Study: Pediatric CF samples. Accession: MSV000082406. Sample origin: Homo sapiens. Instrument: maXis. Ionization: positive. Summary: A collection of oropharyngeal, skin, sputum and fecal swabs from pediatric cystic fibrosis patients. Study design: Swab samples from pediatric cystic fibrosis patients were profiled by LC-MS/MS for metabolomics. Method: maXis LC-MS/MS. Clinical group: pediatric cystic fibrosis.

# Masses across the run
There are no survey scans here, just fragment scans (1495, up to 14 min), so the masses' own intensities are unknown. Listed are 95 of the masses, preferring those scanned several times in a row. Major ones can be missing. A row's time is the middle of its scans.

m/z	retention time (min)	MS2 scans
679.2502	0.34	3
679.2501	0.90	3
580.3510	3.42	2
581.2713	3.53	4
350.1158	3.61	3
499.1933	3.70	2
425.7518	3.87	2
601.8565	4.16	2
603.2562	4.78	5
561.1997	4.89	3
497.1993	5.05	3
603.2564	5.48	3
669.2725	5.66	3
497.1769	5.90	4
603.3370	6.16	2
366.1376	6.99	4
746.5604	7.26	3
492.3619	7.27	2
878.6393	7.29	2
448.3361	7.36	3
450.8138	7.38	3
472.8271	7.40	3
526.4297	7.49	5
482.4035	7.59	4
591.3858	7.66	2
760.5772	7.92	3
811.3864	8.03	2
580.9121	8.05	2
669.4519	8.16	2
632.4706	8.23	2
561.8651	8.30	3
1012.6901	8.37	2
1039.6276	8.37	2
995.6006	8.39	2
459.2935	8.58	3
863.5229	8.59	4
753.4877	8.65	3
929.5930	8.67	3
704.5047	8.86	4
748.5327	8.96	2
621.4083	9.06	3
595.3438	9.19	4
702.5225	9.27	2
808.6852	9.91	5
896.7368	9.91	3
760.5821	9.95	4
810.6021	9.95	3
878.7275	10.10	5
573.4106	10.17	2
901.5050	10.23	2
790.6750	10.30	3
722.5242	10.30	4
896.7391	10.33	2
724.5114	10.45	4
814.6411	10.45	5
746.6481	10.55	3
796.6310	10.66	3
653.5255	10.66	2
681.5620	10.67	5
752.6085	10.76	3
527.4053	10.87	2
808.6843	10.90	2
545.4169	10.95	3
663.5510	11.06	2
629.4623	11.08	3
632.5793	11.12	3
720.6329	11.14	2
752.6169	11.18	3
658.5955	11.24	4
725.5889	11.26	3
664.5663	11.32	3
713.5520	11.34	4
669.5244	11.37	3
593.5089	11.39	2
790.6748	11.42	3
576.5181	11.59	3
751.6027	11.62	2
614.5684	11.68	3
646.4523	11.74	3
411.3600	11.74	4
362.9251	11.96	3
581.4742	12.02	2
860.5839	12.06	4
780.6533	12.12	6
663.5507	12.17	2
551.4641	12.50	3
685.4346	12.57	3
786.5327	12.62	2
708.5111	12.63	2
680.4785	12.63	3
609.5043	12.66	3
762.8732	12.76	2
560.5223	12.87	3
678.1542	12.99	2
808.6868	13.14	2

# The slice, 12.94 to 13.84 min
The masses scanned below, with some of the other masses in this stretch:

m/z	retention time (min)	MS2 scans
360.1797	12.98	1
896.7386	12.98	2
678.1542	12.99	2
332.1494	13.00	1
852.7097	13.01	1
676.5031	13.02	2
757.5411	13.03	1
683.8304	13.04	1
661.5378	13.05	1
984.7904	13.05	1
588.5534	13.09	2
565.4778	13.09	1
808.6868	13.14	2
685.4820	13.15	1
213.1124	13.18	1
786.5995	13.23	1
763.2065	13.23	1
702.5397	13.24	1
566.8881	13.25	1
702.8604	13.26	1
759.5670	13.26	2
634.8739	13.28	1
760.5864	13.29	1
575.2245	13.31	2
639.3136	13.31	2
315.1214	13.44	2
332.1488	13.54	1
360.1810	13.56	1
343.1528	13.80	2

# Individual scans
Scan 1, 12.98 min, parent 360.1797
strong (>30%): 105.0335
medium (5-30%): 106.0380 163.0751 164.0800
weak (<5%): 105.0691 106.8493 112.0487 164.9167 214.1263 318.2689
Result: Ion formula probably C20H26NO5+. Estimated probability 0.63.
Possible structures for C20H22O5 [M+NH4]+ (probability): Di(propylene glycol) dibenzoate, CC(COCC(C)OC(=O)c1ccccc1)OC(=O)c1ccccc1, p=0.29 | 2-(2-benzoyloxypropoxy)propyl benzoate, CC(COC(=O)c1ccccc1)OCC(C)OC(=O)c1ccccc1, p=0.19 | 2-(1-benzoyloxypropan-2-yloxy)propyl benzoate, CC(COC(=O)c1ccccc1)OC(C)COC(=O)c1ccccc1, p=0.06 | 3-(3-benzoyloxypropoxy)propyl benzoate, O=C(OCCCOCCCOC(=O)c1ccccc1)c1ccccc1, p=0.04 | none of these, p=0.42

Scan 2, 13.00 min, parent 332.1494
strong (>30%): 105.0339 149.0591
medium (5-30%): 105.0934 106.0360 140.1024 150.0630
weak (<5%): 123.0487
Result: Likely Diethylene glycol dibenzoate, O=C(OCCOCCOC(=O)c1ccccc1)c1ccccc1 or a close isomer (C18H18O5, [M+NH4]+). Estimated probability 0.87. Class: Benzene and substituted derivatives.
Possible structures for C18H18O5 [M+NH4]+ (probability): Diethylene glycol dibenzoate, O=C(OCCOCCOC(=O)c1ccccc1)c1ccccc1, p=0.48 | none of these, p=0.52

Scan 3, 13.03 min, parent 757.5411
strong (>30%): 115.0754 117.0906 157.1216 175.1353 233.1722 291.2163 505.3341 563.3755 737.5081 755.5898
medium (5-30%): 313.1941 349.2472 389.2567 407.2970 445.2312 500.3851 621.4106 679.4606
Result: By mass alone: 117.0906 C6H13O2+, 115.0754 C6H11O2+. No formula scored well. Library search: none.

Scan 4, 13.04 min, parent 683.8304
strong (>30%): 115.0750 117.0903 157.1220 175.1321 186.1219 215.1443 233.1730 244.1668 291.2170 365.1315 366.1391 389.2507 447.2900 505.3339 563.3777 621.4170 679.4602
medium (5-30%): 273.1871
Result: By mass alone: 157.1220 C9H17O2+, 115.0750 C6H11O2+. No formula scored well. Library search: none.

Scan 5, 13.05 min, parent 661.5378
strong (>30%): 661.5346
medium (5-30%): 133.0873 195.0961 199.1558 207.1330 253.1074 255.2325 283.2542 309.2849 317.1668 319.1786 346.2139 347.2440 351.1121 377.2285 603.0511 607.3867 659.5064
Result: Ion formula probably C41H73O6+. This scan alone may not settle the call.

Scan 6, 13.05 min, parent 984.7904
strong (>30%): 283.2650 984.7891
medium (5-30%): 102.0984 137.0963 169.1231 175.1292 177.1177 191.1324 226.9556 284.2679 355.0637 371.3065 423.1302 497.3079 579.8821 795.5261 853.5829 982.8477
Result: By mass alone: 137.0963 C9H13O+. No formula scored well. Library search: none.

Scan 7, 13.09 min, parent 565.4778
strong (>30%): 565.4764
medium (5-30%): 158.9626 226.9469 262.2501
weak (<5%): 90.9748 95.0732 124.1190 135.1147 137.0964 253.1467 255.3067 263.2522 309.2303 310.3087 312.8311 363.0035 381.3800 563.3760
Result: Ion formula probably C33H66NaO5+. This ion alone may not settle the call.

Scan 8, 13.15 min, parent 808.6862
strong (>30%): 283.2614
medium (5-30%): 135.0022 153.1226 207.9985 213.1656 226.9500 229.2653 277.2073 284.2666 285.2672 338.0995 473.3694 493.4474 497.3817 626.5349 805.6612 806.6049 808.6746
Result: Ion formula probably C45H94NO10+. This scan alone may not settle the call.

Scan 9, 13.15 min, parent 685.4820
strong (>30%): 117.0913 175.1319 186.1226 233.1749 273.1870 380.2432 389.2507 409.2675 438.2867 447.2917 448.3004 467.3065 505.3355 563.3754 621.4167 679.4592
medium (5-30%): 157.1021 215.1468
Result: By mass alone: 117.0913 C6H13O2+. No formula scored well. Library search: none.

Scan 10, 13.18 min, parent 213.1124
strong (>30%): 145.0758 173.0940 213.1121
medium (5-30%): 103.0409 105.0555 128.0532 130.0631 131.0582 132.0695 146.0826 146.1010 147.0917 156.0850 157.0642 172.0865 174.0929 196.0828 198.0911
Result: Ion formula probably C12H13N4+. This scan alone may not settle the call.

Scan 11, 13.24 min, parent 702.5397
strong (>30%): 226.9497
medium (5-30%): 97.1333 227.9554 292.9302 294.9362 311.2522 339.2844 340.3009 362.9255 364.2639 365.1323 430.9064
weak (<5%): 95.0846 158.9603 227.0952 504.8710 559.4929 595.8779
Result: Ion formula probably C39H77NO7P+. This scan alone may not settle the call. Much of the strong signal is not assigned to this ion.

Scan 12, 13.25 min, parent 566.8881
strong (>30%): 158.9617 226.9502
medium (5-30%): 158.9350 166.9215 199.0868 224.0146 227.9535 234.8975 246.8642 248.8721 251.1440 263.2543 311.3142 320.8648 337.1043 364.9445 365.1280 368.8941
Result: Reads as salt cluster ion. Estimated probability 0.65.

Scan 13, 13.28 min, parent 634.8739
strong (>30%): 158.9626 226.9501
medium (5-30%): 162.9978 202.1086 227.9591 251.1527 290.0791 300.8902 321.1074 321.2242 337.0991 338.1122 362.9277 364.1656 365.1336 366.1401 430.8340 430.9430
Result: Reads as salt cluster ion. This scan alone may not settle the call. Estimated probability 0.78.

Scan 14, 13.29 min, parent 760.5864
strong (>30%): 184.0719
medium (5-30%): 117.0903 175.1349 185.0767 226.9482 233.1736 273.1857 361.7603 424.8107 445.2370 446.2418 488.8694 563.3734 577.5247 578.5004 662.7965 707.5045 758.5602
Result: The ion is C42H83NO8P+. Estimated probability 0.94. Class: Glycerophospholipids. This scan alone may not settle the call.

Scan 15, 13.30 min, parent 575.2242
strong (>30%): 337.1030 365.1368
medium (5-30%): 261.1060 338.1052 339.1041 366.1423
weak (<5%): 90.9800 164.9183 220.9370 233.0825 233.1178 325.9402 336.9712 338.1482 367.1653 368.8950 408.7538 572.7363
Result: Ion C31H36NaO9+, likely [M+Na]+ of C31H36O9; structure open. Estimated probability 0.77.

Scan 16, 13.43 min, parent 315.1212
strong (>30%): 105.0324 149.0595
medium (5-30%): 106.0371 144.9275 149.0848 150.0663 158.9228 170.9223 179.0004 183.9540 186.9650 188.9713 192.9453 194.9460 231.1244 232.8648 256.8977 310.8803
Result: Likely Diethylene glycol dibenzoate, O=C(OCCOCCOC(=O)c1ccccc1)c1ccccc1 or a close isomer (C18H18O5, [M+H]+). Estimated probability 0.74. Class: Benzene and substituted derivatives.
Possible structures for C18H18O5 [M+H]+ (probability): Diethylene glycol dibenzoate, O=C(OCCOCCOC(=O)c1ccccc1)c1ccccc1, p=0.43 | 2-[2-(2-benzoyloxyethoxy)ethyl]benzoic acid, O=C(OCCOCCc1ccccc1C(=O)O)c1ccccc1, p=0.05 | none of these, p=0.52

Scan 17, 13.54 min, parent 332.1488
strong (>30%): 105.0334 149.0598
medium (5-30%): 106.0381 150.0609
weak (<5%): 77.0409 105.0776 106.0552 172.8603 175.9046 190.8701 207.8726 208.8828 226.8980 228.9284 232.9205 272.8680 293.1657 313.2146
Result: Diethylene glycol dibenzoate, O=C(OCCOCCOC(=O)c1ccccc1)c1ccccc1; C18H18O5, [M+NH4]+. No standard was run. Estimated probability 0.91. Class: Benzene and substituted derivatives. This scan alone may not settle the call.
Possible structures for C18H18O5 [M+NH4]+ (probability): Diethylene glycol dibenzoate, O=C(OCCOCCOC(=O)c1ccccc1)c1ccccc1, p=0.91 | none of these, p=0.09

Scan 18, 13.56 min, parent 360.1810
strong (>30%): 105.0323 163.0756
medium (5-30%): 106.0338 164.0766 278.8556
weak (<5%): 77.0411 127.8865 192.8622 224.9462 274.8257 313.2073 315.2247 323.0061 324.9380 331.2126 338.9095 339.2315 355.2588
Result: The ion is C20H26NO5+. This scan alone may not settle the call. Estimated probability 0.91.

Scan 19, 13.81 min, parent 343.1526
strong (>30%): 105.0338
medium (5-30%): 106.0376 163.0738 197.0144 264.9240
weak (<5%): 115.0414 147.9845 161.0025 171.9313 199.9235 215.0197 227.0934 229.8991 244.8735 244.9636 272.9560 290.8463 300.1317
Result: Tentatively Di(propylene glycol) dibenzoate, CC(COCC(C)OC(=O)c1ccccc1)OC(=O)c1ccccc1 (C20H22O5, [M+H]+). Estimated probability 0.57.
Possible structures for C20H22O5 [M+H]+ (probability): Di(propylene glycol) dibenzoate, CC(COCC(C)OC(=O)c1ccccc1)OC(=O)c1ccccc1, p=0.57 | 2-(2-benzoyloxypropoxy)propyl benzoate, CC(COC(=O)c1ccccc1)OCC(C)OC(=O)c1ccccc1, p=0.08 | 3-(2-benzoyloxypropoxy)propyl benzoate, CC(COCCCOC(=O)c1ccccc1)OC(=O)c1ccccc1, p=0.07 | none of these, p=0.28

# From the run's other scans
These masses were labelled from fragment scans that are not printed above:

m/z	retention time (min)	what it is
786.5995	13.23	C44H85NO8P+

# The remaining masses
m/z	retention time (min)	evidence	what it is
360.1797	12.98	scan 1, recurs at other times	tentatively C20H26NO5+ (perhaps background, or a peak's tail)
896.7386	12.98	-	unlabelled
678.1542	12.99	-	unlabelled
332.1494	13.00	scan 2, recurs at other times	likely Diethylene glycol dibenzoate or an isomer, C18H18O5 [M+NH4]+, usually a lab contaminant (perhaps background, or a peak's tail)
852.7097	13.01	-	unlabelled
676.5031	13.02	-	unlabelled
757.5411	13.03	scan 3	unlabelled
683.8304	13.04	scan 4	unlabelled
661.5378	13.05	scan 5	tentatively C41H73O6+
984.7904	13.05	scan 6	unlabelled
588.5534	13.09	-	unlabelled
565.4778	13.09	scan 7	tentatively C33H66NaO5+
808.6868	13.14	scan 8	tentatively C45H94NO10+
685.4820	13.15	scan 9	unlabelled
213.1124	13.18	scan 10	tentatively C12H13N4+
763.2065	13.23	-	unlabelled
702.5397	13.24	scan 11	tentatively C39H77NO7P+ (the spectrum may be mixed)
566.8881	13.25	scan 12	probably a salt cluster ion
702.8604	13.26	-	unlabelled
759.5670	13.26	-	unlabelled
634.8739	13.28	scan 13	probably a salt cluster ion
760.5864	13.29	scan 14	probably C42H83NO8P+
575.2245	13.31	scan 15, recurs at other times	probably C31H36O9 [M+Na]+ (perhaps background, or a peak's tail)
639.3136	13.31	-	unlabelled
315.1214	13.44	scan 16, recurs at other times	likely Diethylene glycol dibenzoate or an isomer, C18H18O5 [M+H]+, usually a lab contaminant (perhaps background, or a peak's tail)
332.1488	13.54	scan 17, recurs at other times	likely Diethylene glycol dibenzoate, C18H18O5 [M+NH4]+, usually a lab contaminant (perhaps background, or a peak's tail)
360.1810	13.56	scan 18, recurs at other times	probably C20H26NO5+ (perhaps background, or a peak's tail)
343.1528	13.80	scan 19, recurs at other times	tentatively Di(propylene glycol) dibenzoate, C20H22O5 [M+H]+, usually a lab contaminant (perhaps background, or a peak's tail)